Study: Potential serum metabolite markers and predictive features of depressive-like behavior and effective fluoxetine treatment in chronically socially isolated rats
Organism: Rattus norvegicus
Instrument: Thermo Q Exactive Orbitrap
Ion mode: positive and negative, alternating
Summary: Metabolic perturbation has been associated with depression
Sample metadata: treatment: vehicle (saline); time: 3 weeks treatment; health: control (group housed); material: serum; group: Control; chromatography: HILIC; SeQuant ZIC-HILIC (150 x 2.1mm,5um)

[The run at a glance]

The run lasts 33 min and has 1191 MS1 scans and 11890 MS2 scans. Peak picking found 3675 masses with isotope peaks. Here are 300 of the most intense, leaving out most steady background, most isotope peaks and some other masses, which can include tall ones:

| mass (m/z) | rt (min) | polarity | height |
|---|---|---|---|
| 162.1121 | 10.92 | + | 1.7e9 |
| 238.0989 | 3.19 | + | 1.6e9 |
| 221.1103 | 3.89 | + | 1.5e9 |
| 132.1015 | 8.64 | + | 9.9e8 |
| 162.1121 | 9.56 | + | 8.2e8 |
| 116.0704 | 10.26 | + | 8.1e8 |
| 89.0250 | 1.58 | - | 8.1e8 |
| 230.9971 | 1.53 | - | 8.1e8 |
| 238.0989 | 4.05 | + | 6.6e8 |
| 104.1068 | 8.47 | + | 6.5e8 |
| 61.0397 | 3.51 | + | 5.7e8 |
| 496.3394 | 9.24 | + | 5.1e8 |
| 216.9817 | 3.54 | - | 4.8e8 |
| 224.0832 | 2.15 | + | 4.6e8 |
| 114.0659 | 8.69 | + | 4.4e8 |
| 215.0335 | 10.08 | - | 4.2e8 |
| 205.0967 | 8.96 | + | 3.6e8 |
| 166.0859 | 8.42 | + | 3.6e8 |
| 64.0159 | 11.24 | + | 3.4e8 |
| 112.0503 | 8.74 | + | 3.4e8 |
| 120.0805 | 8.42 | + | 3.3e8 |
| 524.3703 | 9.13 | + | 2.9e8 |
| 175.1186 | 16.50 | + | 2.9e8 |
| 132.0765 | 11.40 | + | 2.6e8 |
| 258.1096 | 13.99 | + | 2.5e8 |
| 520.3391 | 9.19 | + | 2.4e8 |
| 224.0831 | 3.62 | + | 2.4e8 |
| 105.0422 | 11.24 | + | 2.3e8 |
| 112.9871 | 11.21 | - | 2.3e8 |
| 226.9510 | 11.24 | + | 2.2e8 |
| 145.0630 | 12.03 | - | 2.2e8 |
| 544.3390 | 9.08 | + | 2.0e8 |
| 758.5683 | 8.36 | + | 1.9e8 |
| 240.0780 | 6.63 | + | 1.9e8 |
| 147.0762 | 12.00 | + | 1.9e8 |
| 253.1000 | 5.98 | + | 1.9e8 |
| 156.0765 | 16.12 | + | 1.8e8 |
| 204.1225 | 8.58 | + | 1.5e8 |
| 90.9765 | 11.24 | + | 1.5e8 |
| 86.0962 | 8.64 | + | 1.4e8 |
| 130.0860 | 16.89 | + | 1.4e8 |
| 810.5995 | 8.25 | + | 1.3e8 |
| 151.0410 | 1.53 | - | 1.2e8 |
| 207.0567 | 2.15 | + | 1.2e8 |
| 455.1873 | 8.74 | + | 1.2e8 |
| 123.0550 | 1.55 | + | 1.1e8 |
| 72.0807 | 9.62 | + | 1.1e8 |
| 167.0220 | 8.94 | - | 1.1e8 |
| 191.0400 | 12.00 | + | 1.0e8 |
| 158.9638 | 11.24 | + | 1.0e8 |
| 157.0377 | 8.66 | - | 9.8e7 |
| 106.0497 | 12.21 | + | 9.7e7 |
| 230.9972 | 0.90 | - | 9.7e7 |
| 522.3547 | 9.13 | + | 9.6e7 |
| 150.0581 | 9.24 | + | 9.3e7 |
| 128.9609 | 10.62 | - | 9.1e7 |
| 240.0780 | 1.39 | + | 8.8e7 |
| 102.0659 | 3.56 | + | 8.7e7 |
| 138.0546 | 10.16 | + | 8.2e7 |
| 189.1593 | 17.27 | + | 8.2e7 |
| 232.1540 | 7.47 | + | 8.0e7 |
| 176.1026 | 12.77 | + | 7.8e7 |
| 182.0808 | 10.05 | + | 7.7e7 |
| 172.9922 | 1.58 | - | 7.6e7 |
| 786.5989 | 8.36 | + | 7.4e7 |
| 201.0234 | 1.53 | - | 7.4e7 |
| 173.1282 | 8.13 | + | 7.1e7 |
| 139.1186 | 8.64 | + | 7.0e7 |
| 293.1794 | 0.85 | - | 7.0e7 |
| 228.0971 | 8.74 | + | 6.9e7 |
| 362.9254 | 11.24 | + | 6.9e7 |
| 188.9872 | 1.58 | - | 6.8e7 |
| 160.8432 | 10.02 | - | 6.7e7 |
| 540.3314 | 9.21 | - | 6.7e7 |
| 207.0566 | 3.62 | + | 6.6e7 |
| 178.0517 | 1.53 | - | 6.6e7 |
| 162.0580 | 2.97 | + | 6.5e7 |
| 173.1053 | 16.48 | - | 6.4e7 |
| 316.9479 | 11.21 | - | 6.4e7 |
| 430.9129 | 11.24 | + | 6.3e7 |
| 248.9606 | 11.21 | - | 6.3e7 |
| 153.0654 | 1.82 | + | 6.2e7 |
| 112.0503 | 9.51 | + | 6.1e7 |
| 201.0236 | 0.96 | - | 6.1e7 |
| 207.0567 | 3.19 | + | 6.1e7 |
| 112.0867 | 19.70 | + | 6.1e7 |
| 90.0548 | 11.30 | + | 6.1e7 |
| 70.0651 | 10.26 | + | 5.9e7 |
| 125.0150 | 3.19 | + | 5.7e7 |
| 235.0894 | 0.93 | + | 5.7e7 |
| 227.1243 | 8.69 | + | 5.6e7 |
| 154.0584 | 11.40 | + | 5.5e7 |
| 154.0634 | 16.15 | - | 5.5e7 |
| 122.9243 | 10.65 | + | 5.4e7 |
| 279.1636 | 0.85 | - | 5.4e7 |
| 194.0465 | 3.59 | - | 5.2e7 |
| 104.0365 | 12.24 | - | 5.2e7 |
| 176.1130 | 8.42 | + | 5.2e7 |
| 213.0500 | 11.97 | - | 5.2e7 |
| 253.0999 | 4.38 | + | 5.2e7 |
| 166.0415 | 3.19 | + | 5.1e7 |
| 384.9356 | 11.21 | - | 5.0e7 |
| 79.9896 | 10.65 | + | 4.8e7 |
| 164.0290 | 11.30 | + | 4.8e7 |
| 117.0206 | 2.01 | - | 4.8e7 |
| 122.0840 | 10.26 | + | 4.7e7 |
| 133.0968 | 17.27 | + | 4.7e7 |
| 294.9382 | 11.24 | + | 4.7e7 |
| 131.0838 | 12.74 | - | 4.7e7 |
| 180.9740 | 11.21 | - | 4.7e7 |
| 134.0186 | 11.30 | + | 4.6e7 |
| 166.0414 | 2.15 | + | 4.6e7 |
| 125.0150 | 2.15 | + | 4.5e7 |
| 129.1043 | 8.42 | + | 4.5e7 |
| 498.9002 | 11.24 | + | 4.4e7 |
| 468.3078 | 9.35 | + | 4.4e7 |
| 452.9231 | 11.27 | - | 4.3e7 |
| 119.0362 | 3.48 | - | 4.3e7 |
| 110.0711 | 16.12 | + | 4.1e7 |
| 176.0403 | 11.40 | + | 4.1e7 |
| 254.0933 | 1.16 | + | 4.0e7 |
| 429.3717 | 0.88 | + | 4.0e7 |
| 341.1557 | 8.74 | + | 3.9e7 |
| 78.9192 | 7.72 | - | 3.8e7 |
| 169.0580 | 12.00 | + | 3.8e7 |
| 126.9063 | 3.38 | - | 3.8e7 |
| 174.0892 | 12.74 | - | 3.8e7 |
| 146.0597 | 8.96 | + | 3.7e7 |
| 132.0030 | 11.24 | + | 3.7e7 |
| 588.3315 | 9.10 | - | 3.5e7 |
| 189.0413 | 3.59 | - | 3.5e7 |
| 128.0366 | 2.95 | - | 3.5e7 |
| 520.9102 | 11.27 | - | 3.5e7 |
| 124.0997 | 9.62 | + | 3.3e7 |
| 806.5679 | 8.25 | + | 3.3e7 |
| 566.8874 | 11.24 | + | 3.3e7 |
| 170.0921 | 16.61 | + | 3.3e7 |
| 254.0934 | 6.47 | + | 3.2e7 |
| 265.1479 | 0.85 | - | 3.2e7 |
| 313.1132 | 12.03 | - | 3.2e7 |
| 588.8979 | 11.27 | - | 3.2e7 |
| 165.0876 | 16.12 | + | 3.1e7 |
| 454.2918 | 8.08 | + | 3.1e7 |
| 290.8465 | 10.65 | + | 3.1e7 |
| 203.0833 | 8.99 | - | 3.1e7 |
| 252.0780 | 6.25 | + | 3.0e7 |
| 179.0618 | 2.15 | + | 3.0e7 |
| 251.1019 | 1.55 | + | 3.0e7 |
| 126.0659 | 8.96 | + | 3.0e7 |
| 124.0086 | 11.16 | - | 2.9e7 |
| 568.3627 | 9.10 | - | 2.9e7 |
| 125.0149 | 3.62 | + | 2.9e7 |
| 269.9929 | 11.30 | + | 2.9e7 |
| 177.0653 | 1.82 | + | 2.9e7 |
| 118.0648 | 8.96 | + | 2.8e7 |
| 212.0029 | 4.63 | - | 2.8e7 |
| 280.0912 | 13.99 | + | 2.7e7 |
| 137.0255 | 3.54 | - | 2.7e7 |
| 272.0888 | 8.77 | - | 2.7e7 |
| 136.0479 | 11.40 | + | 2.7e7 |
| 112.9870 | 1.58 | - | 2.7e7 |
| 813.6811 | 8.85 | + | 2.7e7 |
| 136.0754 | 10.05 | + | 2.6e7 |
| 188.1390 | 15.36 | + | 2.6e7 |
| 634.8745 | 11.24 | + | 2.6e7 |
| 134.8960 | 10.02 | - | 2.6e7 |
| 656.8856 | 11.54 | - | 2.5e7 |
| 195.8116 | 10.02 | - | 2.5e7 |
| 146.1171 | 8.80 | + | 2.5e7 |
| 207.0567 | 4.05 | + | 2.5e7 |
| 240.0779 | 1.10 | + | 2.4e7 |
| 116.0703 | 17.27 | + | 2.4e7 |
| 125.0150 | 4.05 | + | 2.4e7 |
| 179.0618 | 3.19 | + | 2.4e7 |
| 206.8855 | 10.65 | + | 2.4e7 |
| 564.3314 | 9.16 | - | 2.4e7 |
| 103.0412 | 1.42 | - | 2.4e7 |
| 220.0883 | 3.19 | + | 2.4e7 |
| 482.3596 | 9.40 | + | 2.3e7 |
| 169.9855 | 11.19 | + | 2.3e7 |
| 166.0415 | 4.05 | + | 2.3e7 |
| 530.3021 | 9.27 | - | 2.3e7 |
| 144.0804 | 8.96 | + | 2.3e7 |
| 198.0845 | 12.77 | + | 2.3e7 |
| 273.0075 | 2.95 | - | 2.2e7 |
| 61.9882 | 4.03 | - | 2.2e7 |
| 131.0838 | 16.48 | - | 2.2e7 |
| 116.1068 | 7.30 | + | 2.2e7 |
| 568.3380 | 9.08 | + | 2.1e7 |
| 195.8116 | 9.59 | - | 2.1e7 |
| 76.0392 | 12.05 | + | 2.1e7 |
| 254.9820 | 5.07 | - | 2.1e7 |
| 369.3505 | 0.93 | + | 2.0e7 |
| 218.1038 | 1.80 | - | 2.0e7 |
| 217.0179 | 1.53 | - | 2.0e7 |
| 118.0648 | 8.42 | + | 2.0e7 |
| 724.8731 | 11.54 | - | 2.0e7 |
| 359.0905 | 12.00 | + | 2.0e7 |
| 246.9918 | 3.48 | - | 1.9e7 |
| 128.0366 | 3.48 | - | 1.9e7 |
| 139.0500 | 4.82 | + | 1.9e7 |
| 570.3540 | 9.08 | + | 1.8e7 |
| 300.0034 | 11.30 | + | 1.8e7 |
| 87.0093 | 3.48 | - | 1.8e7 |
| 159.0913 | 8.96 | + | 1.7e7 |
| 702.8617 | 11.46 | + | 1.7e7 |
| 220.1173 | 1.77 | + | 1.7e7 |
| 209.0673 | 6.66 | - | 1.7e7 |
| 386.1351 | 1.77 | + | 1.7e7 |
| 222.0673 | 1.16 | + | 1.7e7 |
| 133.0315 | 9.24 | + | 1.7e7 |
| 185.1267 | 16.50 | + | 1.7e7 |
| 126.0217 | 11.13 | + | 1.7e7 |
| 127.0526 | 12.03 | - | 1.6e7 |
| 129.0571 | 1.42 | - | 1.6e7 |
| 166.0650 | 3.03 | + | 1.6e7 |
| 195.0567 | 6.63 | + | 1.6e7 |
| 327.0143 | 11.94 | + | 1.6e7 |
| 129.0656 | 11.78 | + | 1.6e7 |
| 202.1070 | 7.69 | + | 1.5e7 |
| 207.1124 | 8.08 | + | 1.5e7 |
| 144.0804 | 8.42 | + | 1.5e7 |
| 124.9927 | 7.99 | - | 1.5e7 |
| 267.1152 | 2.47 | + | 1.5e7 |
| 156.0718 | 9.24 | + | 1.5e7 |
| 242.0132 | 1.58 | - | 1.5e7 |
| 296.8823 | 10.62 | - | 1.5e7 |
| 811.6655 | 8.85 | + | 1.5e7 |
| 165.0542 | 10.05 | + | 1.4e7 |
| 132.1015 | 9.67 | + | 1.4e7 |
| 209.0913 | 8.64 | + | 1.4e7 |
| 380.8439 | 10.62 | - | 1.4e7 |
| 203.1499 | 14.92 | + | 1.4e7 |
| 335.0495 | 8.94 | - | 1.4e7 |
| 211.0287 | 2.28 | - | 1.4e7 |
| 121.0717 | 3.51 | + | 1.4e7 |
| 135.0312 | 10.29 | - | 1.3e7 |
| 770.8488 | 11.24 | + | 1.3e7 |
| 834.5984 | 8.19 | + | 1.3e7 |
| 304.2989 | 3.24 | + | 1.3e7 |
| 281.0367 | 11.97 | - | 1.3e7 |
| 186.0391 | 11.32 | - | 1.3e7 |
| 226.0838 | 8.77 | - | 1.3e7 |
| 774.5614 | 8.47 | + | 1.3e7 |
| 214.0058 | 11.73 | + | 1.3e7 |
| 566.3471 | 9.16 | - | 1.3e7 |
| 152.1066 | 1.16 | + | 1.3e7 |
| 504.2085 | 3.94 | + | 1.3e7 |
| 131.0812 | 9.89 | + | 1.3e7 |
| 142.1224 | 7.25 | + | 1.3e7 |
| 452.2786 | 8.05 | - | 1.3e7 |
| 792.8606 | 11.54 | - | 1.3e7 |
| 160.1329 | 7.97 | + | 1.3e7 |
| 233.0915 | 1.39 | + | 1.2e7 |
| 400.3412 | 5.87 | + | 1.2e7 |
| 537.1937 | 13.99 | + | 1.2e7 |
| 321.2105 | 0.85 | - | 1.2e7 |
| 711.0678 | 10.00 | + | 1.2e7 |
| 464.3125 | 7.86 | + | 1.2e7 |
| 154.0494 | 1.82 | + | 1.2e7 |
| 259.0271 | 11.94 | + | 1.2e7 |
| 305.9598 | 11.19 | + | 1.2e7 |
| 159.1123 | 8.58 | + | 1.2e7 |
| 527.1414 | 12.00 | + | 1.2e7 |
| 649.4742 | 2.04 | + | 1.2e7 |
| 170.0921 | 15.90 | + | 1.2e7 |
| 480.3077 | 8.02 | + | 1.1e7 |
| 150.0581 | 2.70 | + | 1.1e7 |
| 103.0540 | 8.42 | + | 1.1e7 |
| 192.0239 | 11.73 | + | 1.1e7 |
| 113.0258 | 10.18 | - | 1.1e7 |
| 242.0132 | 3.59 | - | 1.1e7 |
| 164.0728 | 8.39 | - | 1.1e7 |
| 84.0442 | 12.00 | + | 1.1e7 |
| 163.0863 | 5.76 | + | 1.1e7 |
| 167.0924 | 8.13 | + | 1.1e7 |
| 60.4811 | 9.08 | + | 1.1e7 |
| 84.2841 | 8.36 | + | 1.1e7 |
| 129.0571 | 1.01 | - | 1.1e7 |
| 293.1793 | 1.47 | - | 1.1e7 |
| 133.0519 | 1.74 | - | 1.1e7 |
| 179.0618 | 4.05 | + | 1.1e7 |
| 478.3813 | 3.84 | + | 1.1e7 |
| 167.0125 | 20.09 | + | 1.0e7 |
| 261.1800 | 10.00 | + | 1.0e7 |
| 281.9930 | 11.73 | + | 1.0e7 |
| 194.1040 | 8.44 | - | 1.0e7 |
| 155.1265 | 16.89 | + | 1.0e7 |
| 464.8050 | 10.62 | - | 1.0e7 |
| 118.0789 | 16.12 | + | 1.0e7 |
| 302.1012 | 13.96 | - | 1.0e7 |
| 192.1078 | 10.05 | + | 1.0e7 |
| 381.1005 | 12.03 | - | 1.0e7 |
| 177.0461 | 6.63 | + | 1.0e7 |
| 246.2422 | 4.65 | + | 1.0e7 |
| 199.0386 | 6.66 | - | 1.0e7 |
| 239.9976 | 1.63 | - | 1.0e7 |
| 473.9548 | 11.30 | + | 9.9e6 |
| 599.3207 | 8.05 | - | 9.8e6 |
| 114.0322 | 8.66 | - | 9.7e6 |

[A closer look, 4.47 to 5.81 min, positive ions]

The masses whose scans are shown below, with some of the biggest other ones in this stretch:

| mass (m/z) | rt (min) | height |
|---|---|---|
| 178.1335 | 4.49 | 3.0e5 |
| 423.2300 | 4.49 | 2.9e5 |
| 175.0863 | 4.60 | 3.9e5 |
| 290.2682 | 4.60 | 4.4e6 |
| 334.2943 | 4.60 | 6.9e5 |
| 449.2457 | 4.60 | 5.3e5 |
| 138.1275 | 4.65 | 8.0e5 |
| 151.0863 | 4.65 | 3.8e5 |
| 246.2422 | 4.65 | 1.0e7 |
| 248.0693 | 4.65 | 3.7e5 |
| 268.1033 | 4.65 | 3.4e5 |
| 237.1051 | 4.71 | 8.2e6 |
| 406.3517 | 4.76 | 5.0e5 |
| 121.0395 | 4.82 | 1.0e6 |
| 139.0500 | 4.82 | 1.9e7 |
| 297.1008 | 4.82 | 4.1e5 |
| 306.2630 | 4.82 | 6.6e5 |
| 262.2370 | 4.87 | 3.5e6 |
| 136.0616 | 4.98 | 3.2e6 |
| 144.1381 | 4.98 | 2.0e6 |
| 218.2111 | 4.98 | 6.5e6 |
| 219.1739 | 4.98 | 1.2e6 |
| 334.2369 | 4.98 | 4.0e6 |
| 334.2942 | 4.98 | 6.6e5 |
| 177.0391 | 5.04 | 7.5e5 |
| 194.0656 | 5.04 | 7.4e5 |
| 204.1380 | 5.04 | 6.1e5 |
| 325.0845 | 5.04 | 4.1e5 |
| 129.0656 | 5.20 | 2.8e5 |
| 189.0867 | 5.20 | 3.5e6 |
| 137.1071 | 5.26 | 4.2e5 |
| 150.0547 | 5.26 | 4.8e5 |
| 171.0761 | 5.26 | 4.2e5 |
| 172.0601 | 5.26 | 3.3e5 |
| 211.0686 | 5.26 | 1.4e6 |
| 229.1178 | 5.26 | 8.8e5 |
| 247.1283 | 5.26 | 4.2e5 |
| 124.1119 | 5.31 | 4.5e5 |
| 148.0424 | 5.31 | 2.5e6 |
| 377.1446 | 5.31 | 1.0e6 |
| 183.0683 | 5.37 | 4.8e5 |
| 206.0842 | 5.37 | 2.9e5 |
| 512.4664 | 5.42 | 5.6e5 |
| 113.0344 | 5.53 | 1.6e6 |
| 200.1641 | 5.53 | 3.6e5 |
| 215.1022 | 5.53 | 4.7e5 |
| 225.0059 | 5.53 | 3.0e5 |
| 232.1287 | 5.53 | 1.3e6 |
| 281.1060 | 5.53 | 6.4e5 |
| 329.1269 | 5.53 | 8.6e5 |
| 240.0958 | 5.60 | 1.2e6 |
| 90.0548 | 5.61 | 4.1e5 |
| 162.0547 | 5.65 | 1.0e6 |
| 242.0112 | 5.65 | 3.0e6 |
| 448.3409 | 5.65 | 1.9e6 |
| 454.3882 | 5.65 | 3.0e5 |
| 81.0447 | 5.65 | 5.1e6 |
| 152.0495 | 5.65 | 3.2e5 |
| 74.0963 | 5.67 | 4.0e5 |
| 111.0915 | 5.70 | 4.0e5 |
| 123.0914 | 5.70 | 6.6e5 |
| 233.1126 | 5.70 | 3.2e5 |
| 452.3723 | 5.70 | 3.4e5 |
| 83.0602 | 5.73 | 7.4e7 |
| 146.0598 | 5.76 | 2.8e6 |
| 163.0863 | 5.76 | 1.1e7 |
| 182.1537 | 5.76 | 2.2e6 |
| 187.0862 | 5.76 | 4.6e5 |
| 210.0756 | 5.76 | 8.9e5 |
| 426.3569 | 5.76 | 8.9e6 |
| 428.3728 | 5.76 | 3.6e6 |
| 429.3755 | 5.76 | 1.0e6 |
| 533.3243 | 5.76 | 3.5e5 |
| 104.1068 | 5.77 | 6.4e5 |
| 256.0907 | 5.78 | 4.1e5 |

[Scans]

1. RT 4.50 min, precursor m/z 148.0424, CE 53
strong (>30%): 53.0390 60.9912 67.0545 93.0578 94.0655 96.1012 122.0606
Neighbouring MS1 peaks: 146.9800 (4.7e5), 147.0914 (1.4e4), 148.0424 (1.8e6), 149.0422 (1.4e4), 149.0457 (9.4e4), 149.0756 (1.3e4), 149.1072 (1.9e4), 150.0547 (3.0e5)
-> Composition C5H10NO2S+; not identified further. This scan alone may not settle the call. Much of the strong signal is not assigned to this ion.

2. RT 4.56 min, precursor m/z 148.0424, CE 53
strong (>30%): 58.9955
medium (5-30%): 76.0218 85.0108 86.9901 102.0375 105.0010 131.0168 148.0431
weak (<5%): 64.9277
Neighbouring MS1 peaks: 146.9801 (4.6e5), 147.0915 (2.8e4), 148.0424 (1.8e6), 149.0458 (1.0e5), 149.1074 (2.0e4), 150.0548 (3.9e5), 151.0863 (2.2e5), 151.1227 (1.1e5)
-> Composition C5H10NO2S+; not identified further. Confidence 1.00. Likely class: Carboxylic acids and derivatives.
Fragment ions:
m/z 148.0431 precursor
m/z 131.0168 C5H7O2S+
m/z 105.0010 C3H5O2S+
m/z 102.0375 C4H8NS+
m/z 86.9901 C3H3OS+
m/z 85.0108 C4H5S+
m/z 76.0218 C2H6NS+
m/z 58.9955 C2H3S+

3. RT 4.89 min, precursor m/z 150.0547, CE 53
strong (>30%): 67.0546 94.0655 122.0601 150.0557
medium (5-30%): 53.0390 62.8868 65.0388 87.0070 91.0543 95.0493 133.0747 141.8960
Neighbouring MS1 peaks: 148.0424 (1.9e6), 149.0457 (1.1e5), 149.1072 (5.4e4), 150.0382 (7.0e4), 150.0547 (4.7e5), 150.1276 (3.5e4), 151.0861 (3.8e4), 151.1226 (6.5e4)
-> Composition C8H8NO2+; not identified further. Confidence 1.00.
Fragment ions:
m/z 150.0557 precursor
m/z 122.0601 C7H8NO+
m/z 95.0493 C6H7O+
m/z 94.0655 C6H8N+
m/z 91.0543 C7H7+
m/z 67.0546 C5H7+
m/z 65.0388 C5H5+
m/z 53.0390 C4H5+

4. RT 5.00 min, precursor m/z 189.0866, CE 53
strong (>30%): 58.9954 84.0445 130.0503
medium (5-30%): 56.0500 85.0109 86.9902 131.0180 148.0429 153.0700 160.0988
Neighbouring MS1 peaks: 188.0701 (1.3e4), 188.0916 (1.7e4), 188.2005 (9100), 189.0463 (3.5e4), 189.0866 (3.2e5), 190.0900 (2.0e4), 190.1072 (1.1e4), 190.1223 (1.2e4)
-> [M+H]+ of C7H12N2O4; a weak lead is Aceglutamide, CC(=O)NC(CCC(N)=O)C(=O)O or something close to it. Confidence 0.61. Likely class: Carboxylic acids and derivatives.
Chance of each structure for C7H12N2O4 [M+H]+:
0.48 Aceglutamide, CC(=O)NC(CCC(N)=O)C(=O)O
0.52 something else
Fragment ions:
m/z 130.0503 C5H8NO3+
m/z 84.0445 C4H6NO+
m/z 56.0500 C3H6N+

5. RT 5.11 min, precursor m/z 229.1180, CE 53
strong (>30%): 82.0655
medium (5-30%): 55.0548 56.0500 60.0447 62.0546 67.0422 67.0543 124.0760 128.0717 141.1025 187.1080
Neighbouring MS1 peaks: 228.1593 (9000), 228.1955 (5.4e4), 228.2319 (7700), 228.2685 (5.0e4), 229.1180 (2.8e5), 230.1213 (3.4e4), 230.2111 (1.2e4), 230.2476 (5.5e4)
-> Composition C10H17N2O4+; not identified further. Confidence 1.00. Likely class: Carboxylic acids and derivatives.
Fragment ions:
m/z 187.1080 C8H15N2O3+
m/z 141.1025 C7H13N2O+
m/z 128.0717 C6H10NO2+
m/z 124.0760 C7H10NO+
m/z 82.0655 C5H8N+
m/z 67.0543 C5H7+
m/z 60.0447 C2H6NO+
m/z 56.0500 C3H6N+
m/z 55.0548 C4H7+

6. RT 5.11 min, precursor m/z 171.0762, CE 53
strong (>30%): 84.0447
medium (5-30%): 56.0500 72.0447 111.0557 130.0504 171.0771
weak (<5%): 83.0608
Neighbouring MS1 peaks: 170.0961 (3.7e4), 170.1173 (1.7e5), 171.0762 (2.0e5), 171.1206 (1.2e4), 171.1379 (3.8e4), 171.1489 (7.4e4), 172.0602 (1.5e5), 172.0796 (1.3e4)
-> Comes out with scan 4, and together they fit one molecule, C7H12N2O4, as [M+H]+ there and [M+H-H2O]+ here. The ion is then C7H11N2O3+.
Fragment ions:
m/z 171.0771 precursor
m/z 130.0504 C5H8NO3+
m/z 111.0557 C5H7N2O+
m/z 84.0447 C4H6NO+
m/z 72.0447 C3H6NO+
m/z 56.0500 C3H6N+

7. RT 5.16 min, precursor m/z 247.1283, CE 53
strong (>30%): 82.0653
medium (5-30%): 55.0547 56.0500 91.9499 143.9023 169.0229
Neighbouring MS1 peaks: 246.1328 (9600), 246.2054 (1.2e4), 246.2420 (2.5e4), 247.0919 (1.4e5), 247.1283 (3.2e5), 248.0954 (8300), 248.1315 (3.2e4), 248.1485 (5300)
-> Ion C10H19N2O5+, likely [M+H]+ of C10H18N2O5; structure open. Confidence 0.93. Likely class: Carboxylic acids and derivatives.
Fragment ions:
m/z 82.0653 C5H8N+
m/z 56.0500 C3H6N+
m/z 55.0547 C4H7+

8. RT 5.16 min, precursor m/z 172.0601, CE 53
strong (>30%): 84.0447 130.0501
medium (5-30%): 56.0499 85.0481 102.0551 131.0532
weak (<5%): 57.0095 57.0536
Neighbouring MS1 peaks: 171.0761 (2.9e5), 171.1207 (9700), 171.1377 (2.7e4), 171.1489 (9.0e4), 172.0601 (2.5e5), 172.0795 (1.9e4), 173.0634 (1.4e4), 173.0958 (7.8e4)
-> Composition C7H10NO4+; not identified further. Confidence 0.99.
Chance of each structure:
0.12 1-acetyl-5-oxopyrrolidine-2-carboxylic acid, CC(=O)N1C(=O)CCC1C(=O)O as [M+H]+
0.03 N-acetyl-dl-glutamic acid, CC(=O)NC(CCC(=O)O)C(=O)O as [M+H-H2O]+
0.85 something else
Fragment ions:
m/z 130.0501 C5H8NO3+
m/z 102.0551 C4H8NO2+
m/z 84.0447 C4H6NO+
m/z 56.0499 C3H6N+

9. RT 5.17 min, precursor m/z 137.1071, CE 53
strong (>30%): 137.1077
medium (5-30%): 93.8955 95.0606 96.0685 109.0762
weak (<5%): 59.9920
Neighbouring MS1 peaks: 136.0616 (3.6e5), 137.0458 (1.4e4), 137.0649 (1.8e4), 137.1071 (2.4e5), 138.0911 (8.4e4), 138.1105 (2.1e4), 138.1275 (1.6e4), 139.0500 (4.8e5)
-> Composition C8H13N2+; not identified further. Confidence 0.98.
Chance of each structure:
0.24 2-Methyl-3-propylpyrazine, CCCc1nccnc1C as [M+H]+
0.06 3-methyl-1-propan-2-ylpyrazin-1-ium, Cc1c[n+](C(C)C)ccn1 as [M]+
0.70 something else
Fragment ions:
m/z 137.1077 precursor
m/z 109.0762 C6H9N2+
m/z 95.0606 C5H7N2+

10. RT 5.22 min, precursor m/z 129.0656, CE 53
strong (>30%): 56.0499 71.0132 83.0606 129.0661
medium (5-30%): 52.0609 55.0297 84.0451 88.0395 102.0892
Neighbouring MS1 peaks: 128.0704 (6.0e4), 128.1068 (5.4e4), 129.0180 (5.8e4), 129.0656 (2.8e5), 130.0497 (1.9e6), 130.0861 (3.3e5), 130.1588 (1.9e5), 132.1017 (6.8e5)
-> Composition C5H9N2O2+; not identified further. Confidence 1.00. Likely class: Carboxylic acids and derivatives.
Fragment ions:
m/z 129.0661 precursor
m/z 88.0395 C3H6NO2+
m/z 84.0451 C4H6NO+
m/z 83.0606 C4H7N2+
m/z 71.0132 C3H3O2+
m/z 56.0499 C3H6N+
m/z 55.0297 C2H3N2+

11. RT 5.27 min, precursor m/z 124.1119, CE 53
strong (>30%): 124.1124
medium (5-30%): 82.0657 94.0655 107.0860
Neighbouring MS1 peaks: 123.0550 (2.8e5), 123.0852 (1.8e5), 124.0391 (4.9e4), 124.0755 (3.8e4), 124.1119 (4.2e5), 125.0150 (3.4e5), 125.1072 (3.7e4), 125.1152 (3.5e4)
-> Composition C8H14N+; not identified further. Confidence 0.99.
Fragment ions:
m/z 124.1124 precursor
m/z 107.0860 C8H11+
m/z 94.0655 C6H8N+
m/z 82.0657 C5H8N+

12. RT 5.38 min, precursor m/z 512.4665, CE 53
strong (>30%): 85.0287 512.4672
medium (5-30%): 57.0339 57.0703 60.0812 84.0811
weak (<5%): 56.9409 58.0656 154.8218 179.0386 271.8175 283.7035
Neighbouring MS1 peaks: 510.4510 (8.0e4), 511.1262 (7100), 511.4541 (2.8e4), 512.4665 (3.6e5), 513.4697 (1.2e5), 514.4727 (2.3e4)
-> Composition C31H62NO4+; not identified further. Confidence 1.00. Likely class: Fatty Acyls.
Fragment ions:
m/z 512.4672 precursor
m/z 85.0287 C4H5O2+
m/z 84.0811 C5H10N+
m/z 60.0812 C3H10N+
m/z 58.0656 C3H8N+
m/z 57.0703 C4H9+
m/z 57.0339 C3H5O+

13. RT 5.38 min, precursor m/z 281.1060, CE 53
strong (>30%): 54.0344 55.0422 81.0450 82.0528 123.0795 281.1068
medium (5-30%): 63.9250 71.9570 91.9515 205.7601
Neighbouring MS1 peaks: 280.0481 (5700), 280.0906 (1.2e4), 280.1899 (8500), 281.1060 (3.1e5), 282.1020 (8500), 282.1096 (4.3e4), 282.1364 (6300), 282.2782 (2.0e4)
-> Best ion formula, uncertain: C12H17N4O2S+. Confidence 0.73.
Fragment ions:
m/z 281.1068 precursor
m/z 123.0795 C6H9N3+•
m/z 81.0450 C4H5N2+
m/z 54.0344 C3H4N+

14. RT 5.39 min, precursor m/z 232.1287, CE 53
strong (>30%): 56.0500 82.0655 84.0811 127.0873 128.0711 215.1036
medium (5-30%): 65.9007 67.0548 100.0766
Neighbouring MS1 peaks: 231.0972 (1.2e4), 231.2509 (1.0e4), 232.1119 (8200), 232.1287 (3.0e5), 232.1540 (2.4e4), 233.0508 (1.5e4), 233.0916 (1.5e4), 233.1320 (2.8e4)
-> Ion C9H18N3O4+, likely [M+H]+ of C9H17N3O4; structure open. Confidence 0.88. Likely class: Carboxylic acids and derivatives.
Chance of each structure:
0.35 N-acetylhomocitrulline, CC(=O)NC(CCCCNC(N)=O)C(=O)O as [M+H]+
0.03 N6-[(2-Propynyloxy)carbonyl]-lysine, C#COC(=O)NCCCCC(N)C(=O)O as [M+NH4]+
0.62 something else
Fragment ions:
m/z 215.1036 C9H15N2O4+
m/z 128.0711 C6H10NO2+
m/z 127.0873 C6H11N2O+
m/z 100.0766 C5H10NO+
m/z 84.0811 C5H10N+
m/z 82.0655 C5H8N+
m/z 67.0548 C5H7+
m/z 56.0500 C3H6N+

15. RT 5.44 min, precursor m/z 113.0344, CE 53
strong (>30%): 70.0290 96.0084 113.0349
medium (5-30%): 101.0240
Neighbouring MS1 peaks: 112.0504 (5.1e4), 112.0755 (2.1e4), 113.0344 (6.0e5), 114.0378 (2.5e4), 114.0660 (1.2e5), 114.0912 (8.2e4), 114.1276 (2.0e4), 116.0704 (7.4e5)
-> Ion C4H5N2O2+, likely [M+H]+ of C4H4N2O2; structure open. Confidence 0.90.
Chance of each structure for C4H4N2O2 [M+H]+:
0.34 Uracil, O=c1cc[nH]c(=O)[nH]1
0.03 5H-pyrimidine-2,4-dione, O=C1CC=NC(=O)N1
0.63 something else
Fragment ions:
m/z 113.0349 precursor
m/z 96.0084 C4H2NO2+
m/z 70.0290 C3H4NO+

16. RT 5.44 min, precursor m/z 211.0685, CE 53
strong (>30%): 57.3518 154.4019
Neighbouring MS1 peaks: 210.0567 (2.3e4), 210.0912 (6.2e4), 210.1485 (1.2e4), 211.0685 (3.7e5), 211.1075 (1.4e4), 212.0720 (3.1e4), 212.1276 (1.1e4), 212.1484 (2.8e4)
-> This mass peaks at the same time as that of scan 4, and the two masses fit one molecule, C7H12N2O4, as [M+H]+ there and [M+Na]+ here. So this ion is probably C7H12N2NaO4+.

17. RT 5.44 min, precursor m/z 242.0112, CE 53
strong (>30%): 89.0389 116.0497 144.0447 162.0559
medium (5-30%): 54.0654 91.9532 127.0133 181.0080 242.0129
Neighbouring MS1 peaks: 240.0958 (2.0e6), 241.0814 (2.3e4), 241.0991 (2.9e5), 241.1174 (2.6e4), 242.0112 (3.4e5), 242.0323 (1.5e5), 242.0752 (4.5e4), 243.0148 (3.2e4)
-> Ion C9H8NO5S+, likely [M+H]+ of C9H7NO5S; structure open. Confidence 0.99.
Chance of each structure for C9H7NO5S [M+H]+:
0.07 2,8-Quinolinediol 2-sulfate, O=S(=O)(O)Oc1ccc2cccc(O)c2n1
0.04 O=S(=O)(O)Oc1cc(O)c2ccccc2n1 (in silico)
0.89 something else
Fragment ions:
m/z 242.0129 precursor
m/z 162.0559 C9H8NO2+
m/z 144.0447 C9H6NO+
m/z 116.0497 C8H6N+
m/z 89.0389 C7H5+

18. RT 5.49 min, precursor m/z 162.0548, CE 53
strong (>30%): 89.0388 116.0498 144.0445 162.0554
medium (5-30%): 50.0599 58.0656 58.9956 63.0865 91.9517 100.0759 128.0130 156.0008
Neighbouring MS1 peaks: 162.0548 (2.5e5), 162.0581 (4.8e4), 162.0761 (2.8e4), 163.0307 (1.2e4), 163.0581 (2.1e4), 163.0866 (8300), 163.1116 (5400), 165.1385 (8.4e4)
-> Composition C9H8NO2+; not identified further. Confidence 1.00.
Fragment ions:
m/z 162.0554 precursor
m/z 144.0445 C9H6NO+
m/z 116.0498 C8H6N+
m/z 89.0388 C7H5+

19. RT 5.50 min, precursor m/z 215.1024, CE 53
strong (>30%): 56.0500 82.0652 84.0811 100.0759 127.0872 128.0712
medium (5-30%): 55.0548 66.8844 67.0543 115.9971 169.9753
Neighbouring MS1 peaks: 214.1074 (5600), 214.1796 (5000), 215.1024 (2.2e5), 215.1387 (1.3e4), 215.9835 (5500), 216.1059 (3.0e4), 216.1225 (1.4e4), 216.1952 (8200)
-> Comes out with scan 14, and together they fit one molecule, C9H17N3O4, as [M+H]+ there and [M+H-NH3]+ here. So this ion is probably C9H15N2O4+.
Fragment ions:
m/z 128.0712 C6H10NO2+
m/z 127.0872 C6H11N2O+
m/z 100.0759 C5H10NO+
m/z 84.0811 C5H10N+
m/z 82.0652 C5H8N+
m/z 67.0543 C5H7+
m/z 56.0500 C3H6N+
m/z 55.0548 C4H7+

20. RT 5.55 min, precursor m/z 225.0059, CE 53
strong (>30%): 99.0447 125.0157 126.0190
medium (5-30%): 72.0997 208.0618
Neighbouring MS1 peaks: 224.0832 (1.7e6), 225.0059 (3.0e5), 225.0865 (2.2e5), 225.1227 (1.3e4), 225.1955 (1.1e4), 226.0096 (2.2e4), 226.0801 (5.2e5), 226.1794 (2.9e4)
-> Not annotated.

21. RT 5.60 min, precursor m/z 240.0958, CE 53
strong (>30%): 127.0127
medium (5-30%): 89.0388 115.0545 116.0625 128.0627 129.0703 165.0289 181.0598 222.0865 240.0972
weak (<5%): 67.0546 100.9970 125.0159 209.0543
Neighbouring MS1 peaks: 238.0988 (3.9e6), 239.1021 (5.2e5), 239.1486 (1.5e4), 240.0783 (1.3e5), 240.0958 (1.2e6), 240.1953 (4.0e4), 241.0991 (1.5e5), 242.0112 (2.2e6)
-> Composition C13H17ClNO+; not identified further. What was isolated is the M+2 isotope of that ion.

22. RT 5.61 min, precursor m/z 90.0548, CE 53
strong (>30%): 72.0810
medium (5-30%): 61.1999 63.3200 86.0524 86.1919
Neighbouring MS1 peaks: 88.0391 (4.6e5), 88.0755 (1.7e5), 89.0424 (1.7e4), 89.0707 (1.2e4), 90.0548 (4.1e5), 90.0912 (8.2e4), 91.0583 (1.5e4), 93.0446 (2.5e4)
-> Composition C3H8NO2+; not identified further. This scan alone may not settle the call. Much of the strong signal is not assigned to this ion.

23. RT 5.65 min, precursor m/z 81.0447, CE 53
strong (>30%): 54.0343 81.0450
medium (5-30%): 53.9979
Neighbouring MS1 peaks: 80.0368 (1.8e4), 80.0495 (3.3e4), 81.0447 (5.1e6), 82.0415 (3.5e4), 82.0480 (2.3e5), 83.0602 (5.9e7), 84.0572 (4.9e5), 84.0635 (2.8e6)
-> Ion C4H5N2+, likely [M+H]+ of C4H4N2; structure open. Confidence 0.88.
Chance of each structure for C4H4N2 [M+H]+:
0.29 Pyrimidine, c1cncnc1
0.07 Pyridazine, c1ccnnc1
0.07 Pyrazine, c1cnccn1
0.57 something else
Fragment ions:
m/z 81.0450 precursor
m/z 54.0343 C3H4N+

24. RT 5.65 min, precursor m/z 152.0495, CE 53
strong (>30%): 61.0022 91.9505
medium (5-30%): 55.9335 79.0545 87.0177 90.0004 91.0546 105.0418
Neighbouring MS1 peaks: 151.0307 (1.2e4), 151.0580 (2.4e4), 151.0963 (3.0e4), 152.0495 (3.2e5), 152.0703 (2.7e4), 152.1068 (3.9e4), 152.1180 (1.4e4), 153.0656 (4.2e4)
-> Unknown.

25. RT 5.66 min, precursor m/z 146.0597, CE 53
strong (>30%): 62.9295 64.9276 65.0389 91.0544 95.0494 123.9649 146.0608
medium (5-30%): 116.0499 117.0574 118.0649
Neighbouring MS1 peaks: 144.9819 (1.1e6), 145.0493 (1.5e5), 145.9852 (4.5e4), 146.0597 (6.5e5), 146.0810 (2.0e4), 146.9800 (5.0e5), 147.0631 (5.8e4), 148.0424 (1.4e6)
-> Composition C9H8NO+; not identified further.

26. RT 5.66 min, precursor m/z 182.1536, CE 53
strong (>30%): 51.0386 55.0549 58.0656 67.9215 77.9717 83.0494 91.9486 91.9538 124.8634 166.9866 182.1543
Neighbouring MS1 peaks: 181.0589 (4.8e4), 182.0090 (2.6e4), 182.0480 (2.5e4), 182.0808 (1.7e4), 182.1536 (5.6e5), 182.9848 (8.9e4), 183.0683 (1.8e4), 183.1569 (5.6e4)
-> Best ion formula, uncertain: C11H20NO+. Much of the strong signal is not assigned to this ion.

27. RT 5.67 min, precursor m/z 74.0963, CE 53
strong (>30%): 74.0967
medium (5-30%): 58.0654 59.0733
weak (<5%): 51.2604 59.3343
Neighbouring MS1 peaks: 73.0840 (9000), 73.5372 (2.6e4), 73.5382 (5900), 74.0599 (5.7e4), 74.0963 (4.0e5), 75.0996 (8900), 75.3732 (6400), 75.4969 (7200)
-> Composition C4H12N+; not identified further. Confidence 1.00. Likely class: Organonitrogen compounds.
Fragment ions:
m/z 74.0967 precursor
m/z 58.0654 C3H8N+

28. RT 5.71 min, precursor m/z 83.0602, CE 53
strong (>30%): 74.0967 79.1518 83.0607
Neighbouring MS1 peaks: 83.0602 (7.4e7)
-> Composition C4H7N2+; not identified further. This scan alone may not settle the call.

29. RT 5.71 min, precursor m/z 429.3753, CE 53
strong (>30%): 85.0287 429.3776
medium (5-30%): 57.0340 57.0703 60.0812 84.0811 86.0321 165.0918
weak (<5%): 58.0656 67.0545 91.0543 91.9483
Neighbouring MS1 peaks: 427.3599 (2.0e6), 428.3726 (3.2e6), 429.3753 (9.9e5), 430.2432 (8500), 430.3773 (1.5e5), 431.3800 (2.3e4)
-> Unknown.

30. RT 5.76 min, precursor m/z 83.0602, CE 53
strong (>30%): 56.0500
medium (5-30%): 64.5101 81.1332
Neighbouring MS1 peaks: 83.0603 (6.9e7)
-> Composition C4H7N2+; not identified further. This scan alone may not settle the call. Confidence 0.98.
Chance of each structure for C4H6N2 [M+H]+:
0.13 Fomepizole, Cc1cn[nH]c1
0.03 1-Methylimidazole, Cn1ccnc1
0.84 something else
Fragment ions:
m/z 56.0500 C3H6N+

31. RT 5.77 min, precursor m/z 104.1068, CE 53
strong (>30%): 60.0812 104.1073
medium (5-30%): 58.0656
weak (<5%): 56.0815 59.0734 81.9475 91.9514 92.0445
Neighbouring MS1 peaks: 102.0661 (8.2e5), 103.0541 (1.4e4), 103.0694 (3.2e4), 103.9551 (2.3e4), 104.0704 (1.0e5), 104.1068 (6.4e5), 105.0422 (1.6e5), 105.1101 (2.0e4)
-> [M]+ of C5H14NO; a weak lead is Choline, C[N+](C)(C)CCO or something close to it. Confidence 0.61. Likely class: Organonitrogen compounds.
Chance of each structure for C5H14NO [M]+:
0.45 Choline, C[N+](C)(C)CCO
0.55 something else
Fragment ions:
m/z 104.1073 precursor
m/z 60.0812 C3H10N+
m/z 58.0656 C3H8N+

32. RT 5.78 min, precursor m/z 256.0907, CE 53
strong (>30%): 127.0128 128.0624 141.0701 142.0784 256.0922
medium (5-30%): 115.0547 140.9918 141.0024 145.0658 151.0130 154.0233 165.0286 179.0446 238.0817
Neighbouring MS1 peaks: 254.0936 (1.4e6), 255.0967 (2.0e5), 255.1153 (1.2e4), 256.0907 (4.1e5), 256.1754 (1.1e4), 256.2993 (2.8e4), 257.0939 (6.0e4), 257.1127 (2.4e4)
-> Best ion formula, uncertain: C13H17ClNO2+. What was isolated is the M+2 isotope of that ion.

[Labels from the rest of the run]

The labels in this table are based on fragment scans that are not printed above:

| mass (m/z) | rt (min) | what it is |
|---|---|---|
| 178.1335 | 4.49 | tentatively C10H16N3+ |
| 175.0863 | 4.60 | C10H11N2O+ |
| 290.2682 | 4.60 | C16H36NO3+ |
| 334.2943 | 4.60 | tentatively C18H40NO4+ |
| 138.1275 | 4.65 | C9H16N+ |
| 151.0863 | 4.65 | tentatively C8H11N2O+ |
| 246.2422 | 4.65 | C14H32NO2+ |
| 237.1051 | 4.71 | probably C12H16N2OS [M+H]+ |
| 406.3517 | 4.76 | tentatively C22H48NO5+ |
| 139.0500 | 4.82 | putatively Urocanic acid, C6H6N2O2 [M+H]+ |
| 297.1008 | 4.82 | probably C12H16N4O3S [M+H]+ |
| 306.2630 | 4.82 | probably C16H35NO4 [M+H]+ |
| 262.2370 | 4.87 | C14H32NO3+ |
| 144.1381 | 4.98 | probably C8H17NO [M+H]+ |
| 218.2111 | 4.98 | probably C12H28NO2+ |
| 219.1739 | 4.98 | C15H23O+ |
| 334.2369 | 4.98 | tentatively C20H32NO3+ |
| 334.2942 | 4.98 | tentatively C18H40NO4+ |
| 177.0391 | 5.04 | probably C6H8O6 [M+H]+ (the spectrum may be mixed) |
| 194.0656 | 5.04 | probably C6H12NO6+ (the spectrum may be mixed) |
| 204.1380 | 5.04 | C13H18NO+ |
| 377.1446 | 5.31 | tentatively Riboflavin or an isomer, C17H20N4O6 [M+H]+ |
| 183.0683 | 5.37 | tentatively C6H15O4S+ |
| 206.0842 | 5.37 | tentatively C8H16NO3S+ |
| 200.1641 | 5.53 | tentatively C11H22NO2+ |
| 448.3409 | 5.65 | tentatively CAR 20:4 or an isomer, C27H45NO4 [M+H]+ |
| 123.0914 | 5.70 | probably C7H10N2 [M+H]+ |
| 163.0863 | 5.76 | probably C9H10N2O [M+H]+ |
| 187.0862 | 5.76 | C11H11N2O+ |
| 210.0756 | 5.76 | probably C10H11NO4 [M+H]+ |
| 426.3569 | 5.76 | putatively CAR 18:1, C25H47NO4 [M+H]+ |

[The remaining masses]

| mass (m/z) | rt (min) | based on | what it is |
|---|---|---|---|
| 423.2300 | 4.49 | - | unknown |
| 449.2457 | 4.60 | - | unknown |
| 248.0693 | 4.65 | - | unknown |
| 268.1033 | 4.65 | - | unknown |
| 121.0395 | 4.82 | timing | probably [M+H-H2O]+ of the molecule that gives 139.0500 (putatively Urocanic acid) |
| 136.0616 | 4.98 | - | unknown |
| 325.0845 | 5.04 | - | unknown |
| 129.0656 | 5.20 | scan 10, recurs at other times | C5H9N2O2+ (perhaps background, or a peak's tail) |
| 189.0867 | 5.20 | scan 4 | tentatively Aceglutamide or an isomer, C7H12N2O4 [M+H]+ |
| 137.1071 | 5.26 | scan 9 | C8H13N2+ |
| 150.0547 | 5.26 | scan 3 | C8H8NO2+ |
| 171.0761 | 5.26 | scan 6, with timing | probably [M+H-H2O]+ of the molecule that gives 189.0867 (tentatively Aceglutamide or an isomer) |
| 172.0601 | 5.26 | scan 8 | C7H10NO4+ |
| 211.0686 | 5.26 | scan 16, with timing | probably [M+Na]+ of the molecule that gives 189.0867 (tentatively Aceglutamide or an isomer) |
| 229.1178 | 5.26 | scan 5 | C10H17N2O4+ |
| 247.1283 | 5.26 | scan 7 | probably C10H18N2O5 [M+H]+ |
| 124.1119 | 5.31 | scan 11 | C8H14N+ |
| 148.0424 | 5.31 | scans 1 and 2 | probably C5H10NO2S+ (the spectrum may be mixed) |
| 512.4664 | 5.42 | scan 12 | C31H62NO4+ |
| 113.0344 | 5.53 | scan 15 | probably C4H4N2O2 [M+H]+ |
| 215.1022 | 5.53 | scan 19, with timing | probably [M+H-NH3]+ of the molecule that gives 232.1287 (C9H17N3O4) |
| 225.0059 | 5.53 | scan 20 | unknown |
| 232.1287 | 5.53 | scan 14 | probably C9H17N3O4 [M+H]+ |
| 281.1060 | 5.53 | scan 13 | tentatively C12H17N4O2S+ |
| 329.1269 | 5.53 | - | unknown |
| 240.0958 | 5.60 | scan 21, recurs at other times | perhaps an isotope peak of C13H17ClNO+ (perhaps background, or a peak's tail) |
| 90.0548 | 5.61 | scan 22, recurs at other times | probably C3H8NO2+ (the spectrum may be mixed) (perhaps background, or a peak's tail) |
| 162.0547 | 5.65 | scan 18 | C9H8NO2+ |
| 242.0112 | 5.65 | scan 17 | probably C9H7NO5S [M+H]+ |
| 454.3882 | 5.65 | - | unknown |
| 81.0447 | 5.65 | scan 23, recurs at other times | probably C4H4N2 [M+H]+ (perhaps background, or a peak's tail) |
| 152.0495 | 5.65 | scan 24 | unknown |
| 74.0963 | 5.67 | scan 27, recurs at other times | C4H12N+ (perhaps background, or a peak's tail) |
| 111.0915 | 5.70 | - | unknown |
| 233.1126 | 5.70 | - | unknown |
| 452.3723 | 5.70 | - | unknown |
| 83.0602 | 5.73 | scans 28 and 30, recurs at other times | probably C4H7N2+ (perhaps background, or a peak's tail) |
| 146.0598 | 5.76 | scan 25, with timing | probably [M+H-NH3]+ of the molecule that gives 163.0863 (C9H10N2O) |
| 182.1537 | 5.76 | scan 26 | tentatively C11H20NO+ (the spectrum may be mixed) |
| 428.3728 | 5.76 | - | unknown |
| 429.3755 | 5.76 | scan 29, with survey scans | probably an isotope peak of 428.3728 |
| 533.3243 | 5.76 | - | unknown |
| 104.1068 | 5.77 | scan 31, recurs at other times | tentatively Choline or an isomer, C5H14NO [M]+ (perhaps background, or a peak's tail) |
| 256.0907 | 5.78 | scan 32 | perhaps an isotope peak of C13H17ClNO2+ |

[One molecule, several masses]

- At 4.82 min, 2 masses probably come from one molecule, putatively Urocanic acid (C6H6N2O2): 139.0500 [M+H]+ and 121.0395 [M+H-H2O]+.
- At 5.20 min, 3 masses probably come from one molecule, tentatively Aceglutamide or an isomer (C7H12N2O4): 189.0867 [M+H]+, 211.0686 [M+Na]+ and 171.0761 [M+H-H2O]+.
- At 5.53 min, 2 masses probably come from one molecule, C9H17N3O4: 232.1287 [M+H]+ and 215.1022 [M+H-NH3]+.
- At 5.76 min, 2 masses probably come from one molecule, C9H10N2O: 163.0863 [M+H]+ and 146.0598 [M+H-NH3]+.